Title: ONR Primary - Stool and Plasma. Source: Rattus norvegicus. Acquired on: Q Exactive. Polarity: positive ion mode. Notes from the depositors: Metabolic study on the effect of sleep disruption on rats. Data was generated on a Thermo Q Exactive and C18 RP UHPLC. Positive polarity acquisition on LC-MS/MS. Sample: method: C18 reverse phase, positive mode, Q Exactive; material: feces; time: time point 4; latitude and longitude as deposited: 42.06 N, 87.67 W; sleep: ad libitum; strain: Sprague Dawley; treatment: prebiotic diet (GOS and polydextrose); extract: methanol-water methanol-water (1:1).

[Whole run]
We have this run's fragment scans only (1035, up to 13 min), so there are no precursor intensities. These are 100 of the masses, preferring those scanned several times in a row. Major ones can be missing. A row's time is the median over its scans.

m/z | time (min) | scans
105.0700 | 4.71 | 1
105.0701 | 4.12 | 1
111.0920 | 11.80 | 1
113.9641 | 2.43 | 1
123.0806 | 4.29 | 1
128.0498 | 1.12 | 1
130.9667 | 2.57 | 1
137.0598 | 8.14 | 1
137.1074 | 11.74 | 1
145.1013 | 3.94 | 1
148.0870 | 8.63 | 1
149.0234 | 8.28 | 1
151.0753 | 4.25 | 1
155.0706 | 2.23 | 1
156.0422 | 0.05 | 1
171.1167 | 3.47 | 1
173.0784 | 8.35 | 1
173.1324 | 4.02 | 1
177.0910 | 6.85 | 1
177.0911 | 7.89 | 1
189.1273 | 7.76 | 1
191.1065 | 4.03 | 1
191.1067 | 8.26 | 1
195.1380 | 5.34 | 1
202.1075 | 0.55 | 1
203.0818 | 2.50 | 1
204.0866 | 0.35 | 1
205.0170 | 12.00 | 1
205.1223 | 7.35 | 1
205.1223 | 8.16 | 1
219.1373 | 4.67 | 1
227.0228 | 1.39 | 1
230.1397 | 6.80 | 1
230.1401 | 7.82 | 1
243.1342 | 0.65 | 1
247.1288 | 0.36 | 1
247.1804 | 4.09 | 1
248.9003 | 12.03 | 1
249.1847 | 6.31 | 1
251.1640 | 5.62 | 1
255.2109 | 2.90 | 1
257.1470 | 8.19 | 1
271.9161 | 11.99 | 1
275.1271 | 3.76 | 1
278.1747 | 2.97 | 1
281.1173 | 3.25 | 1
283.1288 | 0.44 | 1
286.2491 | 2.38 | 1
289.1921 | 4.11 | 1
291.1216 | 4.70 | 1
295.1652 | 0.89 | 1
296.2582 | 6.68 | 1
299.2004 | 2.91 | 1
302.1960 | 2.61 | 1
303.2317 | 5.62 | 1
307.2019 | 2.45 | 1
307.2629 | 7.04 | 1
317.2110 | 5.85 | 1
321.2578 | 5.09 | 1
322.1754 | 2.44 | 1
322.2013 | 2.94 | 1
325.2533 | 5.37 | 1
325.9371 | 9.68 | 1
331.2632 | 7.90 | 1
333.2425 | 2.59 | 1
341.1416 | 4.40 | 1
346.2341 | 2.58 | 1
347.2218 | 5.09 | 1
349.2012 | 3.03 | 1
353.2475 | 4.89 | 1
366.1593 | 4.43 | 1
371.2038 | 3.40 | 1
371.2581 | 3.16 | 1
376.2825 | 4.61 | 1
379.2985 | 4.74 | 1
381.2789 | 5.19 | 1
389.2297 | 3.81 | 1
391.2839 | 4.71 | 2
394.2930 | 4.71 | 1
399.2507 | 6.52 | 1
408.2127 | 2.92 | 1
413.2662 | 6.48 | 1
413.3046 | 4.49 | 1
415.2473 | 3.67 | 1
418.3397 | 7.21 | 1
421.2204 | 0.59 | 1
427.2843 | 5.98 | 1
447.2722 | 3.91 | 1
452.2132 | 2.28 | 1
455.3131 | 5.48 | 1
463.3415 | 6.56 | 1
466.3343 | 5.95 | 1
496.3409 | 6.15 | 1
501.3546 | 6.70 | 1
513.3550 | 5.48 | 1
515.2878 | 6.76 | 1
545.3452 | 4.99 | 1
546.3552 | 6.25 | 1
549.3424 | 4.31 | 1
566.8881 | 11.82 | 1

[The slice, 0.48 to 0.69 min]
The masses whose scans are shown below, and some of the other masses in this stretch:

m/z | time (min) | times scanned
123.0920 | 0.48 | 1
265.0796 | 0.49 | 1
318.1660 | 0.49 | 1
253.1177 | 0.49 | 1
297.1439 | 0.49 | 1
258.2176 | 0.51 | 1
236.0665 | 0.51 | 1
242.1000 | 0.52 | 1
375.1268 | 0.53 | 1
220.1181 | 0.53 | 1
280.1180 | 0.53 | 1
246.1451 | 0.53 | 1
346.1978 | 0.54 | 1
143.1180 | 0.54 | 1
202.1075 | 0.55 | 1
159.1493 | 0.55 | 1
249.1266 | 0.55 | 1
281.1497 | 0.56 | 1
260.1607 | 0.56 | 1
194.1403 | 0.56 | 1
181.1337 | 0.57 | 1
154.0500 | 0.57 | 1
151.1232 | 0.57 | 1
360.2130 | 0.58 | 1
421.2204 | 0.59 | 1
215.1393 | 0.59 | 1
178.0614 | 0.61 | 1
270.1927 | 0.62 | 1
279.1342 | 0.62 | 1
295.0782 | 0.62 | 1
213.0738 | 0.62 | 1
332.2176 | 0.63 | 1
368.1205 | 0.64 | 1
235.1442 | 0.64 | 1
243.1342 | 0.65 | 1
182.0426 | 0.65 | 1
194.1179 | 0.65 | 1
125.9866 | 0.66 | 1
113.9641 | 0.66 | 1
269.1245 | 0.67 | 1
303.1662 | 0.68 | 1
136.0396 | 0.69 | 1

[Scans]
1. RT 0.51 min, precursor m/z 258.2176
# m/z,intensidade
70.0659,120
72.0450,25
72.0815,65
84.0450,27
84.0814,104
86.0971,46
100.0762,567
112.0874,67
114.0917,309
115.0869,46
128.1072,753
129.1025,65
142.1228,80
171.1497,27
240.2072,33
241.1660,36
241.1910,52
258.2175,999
Likely formula C13H27N3O2 ([M+H]+, ion C13H28N3O2+). (p = 0.85).
Structure candidates for C13H27N3O2 [M+H]+, most likely first:
- CCCC(=O)NCCCCNCCCNC(C)=O (in silico) 0.12
- CCCC(=O)NCCCNCCCCNC(C)=O (in silico) 0.07
- something else 0.81
Peak assignments:
- 70.0659: C4H8N+
- 72.0815: C4H10N+
- 84.0814: C5H10N+
- 86.0971: C5H12N+
- 100.0762: C5H10NO+
- 112.0874: C5H10N3+
- 114.0917: C6H12NO+
- 115.0869: C5H11N2O+
- 128.1072: C7H14NO+
- 129.1025: C6H13N2O+
- 142.1228: C8H16NO+
- 240.2072: C13H26N3O+ (H2O lost)
- 241.1910: C13H25N2O2+ (NH3 lost)
- 258.2175: C13H28N3O2+ (precursor)

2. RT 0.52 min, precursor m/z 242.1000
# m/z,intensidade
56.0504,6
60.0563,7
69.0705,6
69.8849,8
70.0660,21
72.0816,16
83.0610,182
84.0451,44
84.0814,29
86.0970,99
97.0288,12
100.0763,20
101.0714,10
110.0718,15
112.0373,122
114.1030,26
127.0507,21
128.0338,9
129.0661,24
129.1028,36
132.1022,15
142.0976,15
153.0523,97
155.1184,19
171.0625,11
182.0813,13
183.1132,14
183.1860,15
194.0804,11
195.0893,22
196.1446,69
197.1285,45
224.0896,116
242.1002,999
Likely pantothenic acid, CC(C)(CO)C(O)C(=O)NCCC(=O)O (C9H17NO5, [M+Na]+). (p = 0.85).
Structure candidates for C9H17NO5 [M+Na]+, most likely first:
- pantothenic acid, CC(C)(CO)C(O)C(=O)NCCC(=O)O 0.85
- something else 0.15
Peak assignments:
- 70.0660: C4H8N+
- 72.0816: C4H10N+
- 84.0451: C4H6NO+
- 84.0814: C5H10N+
- 86.0970: C5H12N+
- 97.0288: C5H5O2+
- 100.0763: C5H10NO+
- 112.0373: C3H7NNaO2+
- 128.0338: C5H6NO3+
- 132.1022: C6H14NO2+
- 153.0523: C6H10NaO3+ (C3H7NO2 lost)
- 171.0625: C6H12NaO4+ (C3H5NO lost)
- 182.0813: C9H12NO3+
- 224.0896: C9H15NNaO4+ (H2O lost)
- 242.1002: C9H17NNaO5+ (precursor)

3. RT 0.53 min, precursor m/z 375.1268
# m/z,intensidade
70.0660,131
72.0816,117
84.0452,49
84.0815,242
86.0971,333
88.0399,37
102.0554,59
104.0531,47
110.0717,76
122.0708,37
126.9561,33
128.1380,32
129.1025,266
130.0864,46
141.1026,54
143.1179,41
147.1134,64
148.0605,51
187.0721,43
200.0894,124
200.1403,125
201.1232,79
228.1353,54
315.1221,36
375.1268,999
Low-mass fragments fit 147.1134 C6H15N2O2+, 141.1026 C7H13N2O+, 130.0864 C6H12NO2+, 129.1025 C6H13N2O+, 110.0717 C5H8N3+, 102.0554 C4H8NO2+, 88.0399 C3H6NO2+, 86.0971 C5H12N+, 84.0815 C5H10N+, 84.0452 C4H6NO+, 72.0816 C4H10N+, 70.0660 C4H8N+. Possible markers: 110.0717 (histidine immonium), 86.0971 (leucine or isoleucine immonium), 84.0815 (lysine or pipecolate immonium). No formula scored well. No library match.

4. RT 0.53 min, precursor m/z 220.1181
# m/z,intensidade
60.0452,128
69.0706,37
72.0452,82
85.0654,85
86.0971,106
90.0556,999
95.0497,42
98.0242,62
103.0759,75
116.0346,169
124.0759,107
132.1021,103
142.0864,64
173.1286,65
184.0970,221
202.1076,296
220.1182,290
Comes out with scan 2, and together they fit one molecule, C9H17NO5, as [M+Na]+ there and [M+H]+ here. [M+H]+, C9H17NO5, CC(C)(CO)C(O)C(=O)NCCC(=O)O, pantothenic acid [level 2].
Peak assignments:
- 69.0706: C5H9+
- 72.0452: C3H6NO+
- 85.0654: C5H9O+
- 86.0971: C5H12N+
- 90.0556: C3H8NO2+
- 95.0497: C6H7O+
- 98.0242: C4H4NO2+
- 103.0759: C5H11O2+
- 116.0346: C4H6NO3+
- 124.0759: C7H10NO+
- 142.0864: C7H12NO2+ (C2H6O3 lost)
- 184.0970: C9H14NO3+ (2 H2O lost)
- 202.1076: C9H16NO4+ (H2O lost)
- 220.1182: C9H18NO5+ (precursor)

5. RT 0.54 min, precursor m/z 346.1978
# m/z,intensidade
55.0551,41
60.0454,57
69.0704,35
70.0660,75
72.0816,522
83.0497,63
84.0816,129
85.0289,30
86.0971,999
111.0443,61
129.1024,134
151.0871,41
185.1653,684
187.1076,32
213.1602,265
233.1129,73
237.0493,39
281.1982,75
Tentatively Leu-Asp-Val, CC(C)CC(N)C(=O)NC(CC(=O)O)C(=O)NC(C(=O)O)C(C)C or a related isomer (C15H27N3O6, [M+H]+). (p = 0.51). Likely class: Polypeptides.
Peak assignments:
- 55.0551: C4H7+
- 60.0454: C2H6NO+
- 70.0660: C4H8N+
- 72.0816: C4H10N+
- 83.0497: C5H7O+
- 84.0816: C5H10N+
- 86.0971: C5H12N+
- 111.0443: C6H7O2+
- 129.1024: C6H13N2O+
- 151.0871: C8H11N2O+
- 185.1653: C10H21N2O+
- 213.1602: C11H21N2O2+
- 233.1129: C9H17N2O5+

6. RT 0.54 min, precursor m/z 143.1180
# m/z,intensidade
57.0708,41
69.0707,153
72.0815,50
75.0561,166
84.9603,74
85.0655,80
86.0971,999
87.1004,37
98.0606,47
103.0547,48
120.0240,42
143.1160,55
Ion formula C7H15N2O+; adduct and structure open. (p = 1.00).
Peak assignments:
- 57.0708: C4H9+ (C3H6N2O lost)
- 69.0707: C5H9+ (C2H6N2O lost)
- 72.0815: C4H10N+ (C3H5NO lost)
- 75.0561: C2H7N2O+ (C5H8 lost)
- 85.0655: C5H9O+ (C2H6N2 lost)
- 86.0971: C5H12N+ (C2H3NO lost)
- 98.0606: C5H8NO+ (C2H7N lost)

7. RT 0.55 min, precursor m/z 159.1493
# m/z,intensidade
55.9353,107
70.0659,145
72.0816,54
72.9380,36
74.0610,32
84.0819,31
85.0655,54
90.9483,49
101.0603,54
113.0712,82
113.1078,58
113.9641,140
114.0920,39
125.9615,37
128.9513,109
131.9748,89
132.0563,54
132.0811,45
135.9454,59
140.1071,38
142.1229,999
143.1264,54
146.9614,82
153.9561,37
Likely formula C8H18N2O ([M+H]+, ion C8H19N2O+). (p = 0.93).
Structure candidates for C8H18N2O [M+H]+, most likely first:
- N-(3-aminopropyl)pentanamide, CCCCC(=O)NCCCN (in silico) 0.05
- putrescine-C4:0, CCCC(=O)NCCCCN 0.05
- 5-amino-N-propylpentanamide, CCCNC(=O)CCCCN 0.03
- something else 0.87
Peak assignments:
- 70.0659: C4H8N+ (C4H11NO lost)
- 72.0816: C4H10N+ (C4H9NO lost)
- 85.0655: C5H9O+ (C3H10N2 lost)
- 113.1078: C6H13N2+ (C2H6O lost)
- 142.1229: C8H16NO+ (NH3 lost)

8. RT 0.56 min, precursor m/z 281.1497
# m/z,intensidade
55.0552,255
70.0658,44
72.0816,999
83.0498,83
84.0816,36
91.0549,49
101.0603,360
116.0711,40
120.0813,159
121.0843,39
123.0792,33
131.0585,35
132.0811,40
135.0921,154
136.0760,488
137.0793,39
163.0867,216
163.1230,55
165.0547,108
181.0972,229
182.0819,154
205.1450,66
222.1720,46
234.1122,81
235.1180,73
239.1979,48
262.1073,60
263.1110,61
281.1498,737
Tentatively Val-Tyr, CC(C)C(N)C(=O)NC(Cc1ccc(O)cc1)C(=O)O or a related isomer (C14H20N2O4, [M+H]+). (p = 0.55).
Peak assignments:
- 55.0552: C4H7+
- 70.0658: C4H8N+
- 72.0816: C4H10N+
- 83.0498: C5H7O+
- 91.0549: C7H7+
- 101.0603: C5H9O2+
- 116.0711: C5H10NO2+
- 120.0813: C8H10N+
- 135.0921: C8H11N2+
- 136.0760: C8H10NO+
- 163.0867: C9H11N2O+
- 163.1230: C10H15N2+
- 165.0547: C9H9O3+
- 181.0972: C9H13N2O2+
- 182.0819: C9H12NO3+ (C5H9NO lost)
- 234.1122: C13H16NO3+ (CH5NO lost)
- 281.1498: C14H21N2O4+ (precursor)

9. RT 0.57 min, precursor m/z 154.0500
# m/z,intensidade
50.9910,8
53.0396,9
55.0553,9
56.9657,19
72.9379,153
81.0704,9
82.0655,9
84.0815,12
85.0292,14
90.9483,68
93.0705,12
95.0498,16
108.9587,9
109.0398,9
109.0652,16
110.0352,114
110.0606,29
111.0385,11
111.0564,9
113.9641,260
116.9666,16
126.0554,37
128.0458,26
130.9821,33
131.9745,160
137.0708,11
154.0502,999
Best ion formula, uncertain: C7H8NO3+. This scan alone may not settle the call.

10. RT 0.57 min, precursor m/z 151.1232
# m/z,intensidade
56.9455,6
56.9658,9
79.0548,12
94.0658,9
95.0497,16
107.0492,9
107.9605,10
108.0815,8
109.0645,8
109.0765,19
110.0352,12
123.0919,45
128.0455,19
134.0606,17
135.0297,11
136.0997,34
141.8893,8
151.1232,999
Likely formula C9H14N2 ([M+H]+, ion C9H15N2+). (p = 0.71). Likely class: Diazines.
Structure candidates for C9H14N2 [M+H]+, most likely first:
- Diethylmethyl pyrazine, CCc1ncc(C)nc1CC 0.47
- 3,5-diethyl-2-methylpyrazine, CCc1cnc(C)c(CC)n1 0.09
- 2-ethyl-3,5,6-trimethylpyrazine, CCc1nc(C)c(C)nc1C 0.07
- something else 0.37
Peak assignments:
- 79.0548: C6H7+ (C3H8N2 lost)
- 94.0658: C6H8N+ (C3H7N lost)
- 108.0815: C7H10N+ (C2H5N lost)
- 109.0765: C6H9N2+ (C3H6 lost)
- 123.0919: C7H11N2+ (C2H4 lost)
- 136.0997: C8H12N2+•
- 151.1232: C9H15N2+ (precursor)

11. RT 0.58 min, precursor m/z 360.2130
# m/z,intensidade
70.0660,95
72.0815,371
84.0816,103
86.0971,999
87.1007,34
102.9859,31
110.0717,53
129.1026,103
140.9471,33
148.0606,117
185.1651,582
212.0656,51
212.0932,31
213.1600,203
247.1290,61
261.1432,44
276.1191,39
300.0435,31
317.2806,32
Likely formula C16H29N3O6 ([M+H]+, ion C16H30N3O6+). (p = 0.96).
Structure candidates for C16H29N3O6 [M+H]+, most likely first:
- Leu-Val-Glu, CC(C)CC(N)C(=O)NC(C(=O)NC(CCC(=O)O)C(=O)O)C(C)C 0.18
- Ile-Val-Glu, CCC(C)C(N)C(=O)NC(C(=O)NC(CCC(=O)O)C(=O)O)C(C)C 0.09
- Val-Leu-Glu, CC(C)CC(NC(=O)C(N)C(C)C)C(=O)NC(CCC(=O)O)C(=O)O 0.04
- something else 0.69
Peak assignments:
- 70.0660: C4H8N+
- 72.0815: C4H10N+
- 84.0816: C5H10N+
- 86.0971: C5H12N+
- 110.0717: C5H8N3+
- 129.1026: C6H13N2O+
- 148.0606: C5H10NO4+
- 185.1651: C10H21N2O+
- 213.1600: C11H21N2O2+
- 247.1290: C10H19N2O5+

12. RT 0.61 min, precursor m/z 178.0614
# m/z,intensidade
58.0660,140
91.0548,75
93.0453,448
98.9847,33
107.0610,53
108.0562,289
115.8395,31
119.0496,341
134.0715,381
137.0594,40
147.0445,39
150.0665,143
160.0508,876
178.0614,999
Ion formula C8H8N3O2+; adduct and structure open. (p = 0.99).
Peak assignments:
- 91.0548: C7H7+ (CHN3O2 lost)
- 93.0453: C5H5N2+ (C3H3NO2 lost)
- 107.0610: C6H7N2+ (C2HNO2 lost)
- 108.0562: C5H6N3+ (C3H2O2 lost)
- 134.0715: C7H8N3+ (CO2 lost)
- 150.0665: C7H8N3O+ (CO lost)
- 160.0508: C8H6N3O+ (H2O lost)
- 178.0614: C8H8N3O2+ (precursor)

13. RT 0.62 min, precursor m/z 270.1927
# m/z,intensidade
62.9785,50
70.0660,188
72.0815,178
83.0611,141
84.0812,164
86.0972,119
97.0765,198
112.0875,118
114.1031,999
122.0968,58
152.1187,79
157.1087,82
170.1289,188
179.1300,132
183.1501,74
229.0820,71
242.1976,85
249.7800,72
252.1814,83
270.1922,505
Best ion formula, uncertain: C12H24N5O2+. (p = 0.79).
Peak assignments:
- 70.0660: C4H8N+
- 72.0815: C4H10N+
- 83.0611: C4H7N2+
- 84.0812: C5H10N+
- 86.0972: C5H12N+
- 97.0765: C5H9N2+
- 112.0875: C5H10N3+
- 114.1031: C5H12N3+
- 122.0968: C8H12N+
- 152.1187: C8H14N3+
- 157.1087: C6H13N4O+
- 170.1289: C8H16N3O+
- 179.1300: C9H15N4+ (C3H9NO2 lost)
- 183.1501: C10H19N2O+ (C2H5N3O lost)
- 242.1976: C11H24N5O+ (CO lost)
- 252.1814: C12H22N5O+ (H2O lost)
- 270.1922: C12H24N5O2+ (precursor)

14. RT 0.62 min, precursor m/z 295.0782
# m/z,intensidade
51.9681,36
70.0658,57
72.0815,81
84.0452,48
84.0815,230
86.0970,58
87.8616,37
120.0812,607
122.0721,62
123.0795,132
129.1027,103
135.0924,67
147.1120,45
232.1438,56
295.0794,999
Best ion formula, uncertain: C10H19N2O4S2+. This ion alone may not settle the call. (p = 0.63).
Peak assignments:
- 70.0658: C4H8N+
- 72.0815: C4H10N+
- 84.0452: C4H6NO+
- 84.0815: C5H10N+
- 86.0970: C5H12N+
- 120.0812: C8H10N+
- 122.0721: C8H10O+•
- 129.1027: C6H13N2O+
- 135.0924: C8H11N2+
- 295.0794: C10H19N2O4S2+ (precursor)

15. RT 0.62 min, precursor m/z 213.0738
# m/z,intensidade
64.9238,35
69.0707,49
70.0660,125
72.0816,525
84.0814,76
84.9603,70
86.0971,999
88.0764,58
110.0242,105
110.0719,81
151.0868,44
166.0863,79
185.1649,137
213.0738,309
Low-mass fragments fit 70.0660 C4H8N+. No formula scored well. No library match.

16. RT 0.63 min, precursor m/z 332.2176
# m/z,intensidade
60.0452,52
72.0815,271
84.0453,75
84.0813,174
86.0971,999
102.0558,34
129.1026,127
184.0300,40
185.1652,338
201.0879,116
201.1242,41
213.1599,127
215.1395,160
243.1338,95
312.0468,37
Likely formula C15H29N3O5 ([M+H]+, ion C15H30N3O5+). (p = 0.96).
Structure candidates for C15H29N3O5 [M+H]+, most likely first:
- Leu-Val-Thr, CC(C)CC(N)C(=O)NC(C(=O)NC(C(=O)O)C(C)O)C(C)C 0.09
- Ile-Val-Thr, CCC(C)C(N)C(=O)NC(C(=O)NC(C(=O)O)C(C)O)C(C)C 0.03
- something else 0.88
Peak assignments:
- 60.0452: C2H6NO+
- 72.0815: C4H10N+
- 84.0453: C4H6NO+
- 84.0813: C5H10N+
- 86.0971: C5H12N+
- 129.1026: C6H13N2O+
- 185.1652: C10H21N2O+
- 201.0879: C8H13N2O4+
- 201.1242: C9H17N2O3+
- 213.1599: C11H21N2O2+
- 215.1395: C10H19N2O3+
- 243.1338: C11H19N2O4+ (C4H11NO lost)

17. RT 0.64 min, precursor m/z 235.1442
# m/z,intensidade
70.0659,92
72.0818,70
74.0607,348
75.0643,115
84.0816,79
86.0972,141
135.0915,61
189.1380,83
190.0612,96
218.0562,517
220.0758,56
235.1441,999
Best ion formula, uncertain: C13H19N2O2+. This ion alone may not settle the call.

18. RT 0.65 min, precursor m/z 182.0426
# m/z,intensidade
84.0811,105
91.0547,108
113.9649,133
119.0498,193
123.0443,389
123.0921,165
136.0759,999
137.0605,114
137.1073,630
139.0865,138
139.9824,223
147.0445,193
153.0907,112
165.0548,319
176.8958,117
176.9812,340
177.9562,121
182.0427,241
No formula scored well. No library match.

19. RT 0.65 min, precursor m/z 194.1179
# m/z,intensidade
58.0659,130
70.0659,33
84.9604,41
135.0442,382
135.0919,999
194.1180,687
Best ion formula, uncertain: C11H16NO2+.

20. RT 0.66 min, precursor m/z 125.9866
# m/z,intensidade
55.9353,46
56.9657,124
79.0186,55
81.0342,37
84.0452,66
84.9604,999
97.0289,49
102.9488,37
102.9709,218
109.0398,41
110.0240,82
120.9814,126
Probably not a sample metabolite as such: calcium adduct ion, CaC3H4NO2+. (p = 0.65)

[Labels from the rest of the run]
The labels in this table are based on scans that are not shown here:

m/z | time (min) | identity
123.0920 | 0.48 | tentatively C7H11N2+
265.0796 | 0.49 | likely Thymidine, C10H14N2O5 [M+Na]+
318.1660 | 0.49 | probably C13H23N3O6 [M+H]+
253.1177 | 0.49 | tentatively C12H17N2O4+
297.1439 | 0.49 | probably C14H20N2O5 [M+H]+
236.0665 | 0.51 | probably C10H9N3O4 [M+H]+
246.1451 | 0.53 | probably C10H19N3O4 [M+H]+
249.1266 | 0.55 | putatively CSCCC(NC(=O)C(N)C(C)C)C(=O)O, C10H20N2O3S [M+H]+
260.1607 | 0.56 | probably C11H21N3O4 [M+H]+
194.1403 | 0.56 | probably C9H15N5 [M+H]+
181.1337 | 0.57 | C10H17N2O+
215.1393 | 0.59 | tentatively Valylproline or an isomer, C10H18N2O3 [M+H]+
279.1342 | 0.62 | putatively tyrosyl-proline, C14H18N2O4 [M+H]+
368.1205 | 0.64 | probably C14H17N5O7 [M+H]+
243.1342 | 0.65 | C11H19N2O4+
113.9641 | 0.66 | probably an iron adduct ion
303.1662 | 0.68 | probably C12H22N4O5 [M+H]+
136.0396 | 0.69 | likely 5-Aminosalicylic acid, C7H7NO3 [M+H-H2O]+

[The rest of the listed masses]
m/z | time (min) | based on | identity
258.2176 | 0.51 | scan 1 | probably C13H27N3O2 [M+H]+
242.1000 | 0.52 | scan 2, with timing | probably [M+Na]+ of the molecule that gives 220.1181 (putatively pantothenic acid)
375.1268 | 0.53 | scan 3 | unassigned
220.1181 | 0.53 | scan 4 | putatively pantothenic acid, C9H17NO5 [M+H]+
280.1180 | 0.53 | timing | probably [M+H-NH3]+ of the molecule that gives 297.1439 (C14H20N2O5)
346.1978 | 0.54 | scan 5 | tentatively Leu-Asp-Val or an isomer, C15H27N3O6 [M+H]+
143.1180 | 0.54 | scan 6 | C7H15N2O+
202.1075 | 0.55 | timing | probably [M+H-H2O]+ of the molecule that gives 220.1181 (putatively pantothenic acid)
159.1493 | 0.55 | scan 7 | probably C8H18N2O [M+H]+
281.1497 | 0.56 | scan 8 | tentatively Val-Tyr or an isomer, C14H20N2O4 [M+H]+
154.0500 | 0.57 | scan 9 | tentatively C7H8NO3+
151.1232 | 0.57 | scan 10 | probably C9H14N2 [M+H]+
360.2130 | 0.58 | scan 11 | probably C16H29N3O6 [M+H]+
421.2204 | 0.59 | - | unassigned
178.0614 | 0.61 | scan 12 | C8H8N3O2+
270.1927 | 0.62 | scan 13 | tentatively C12H24N5O2+
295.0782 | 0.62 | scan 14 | tentatively C10H19N2O4S2+
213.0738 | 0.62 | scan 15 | unassigned
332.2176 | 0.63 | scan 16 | probably C15H29N3O5 [M+H]+
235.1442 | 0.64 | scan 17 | tentatively C13H19N2O2+
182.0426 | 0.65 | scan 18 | unassigned
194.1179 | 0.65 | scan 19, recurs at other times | tentatively C11H16NO2+ (perhaps background, or a peak's tail)
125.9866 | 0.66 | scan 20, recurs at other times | probably a calcium adduct ion (perhaps background, or a peak's tail)
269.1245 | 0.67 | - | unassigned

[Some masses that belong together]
- At 0.49 min, 2 masses probably come from one molecule, C14H20N2O5: 297.1439 [M+H]+ and 280.1180 [M+H-NH3]+.
- At 0.53 min, 3 masses probably come from one molecule, putatively pantothenic acid (C9H17NO5): 220.1181 [M+H]+, 242.1000 [M+Na]+ and 202.1075 [M+H-H2O]+.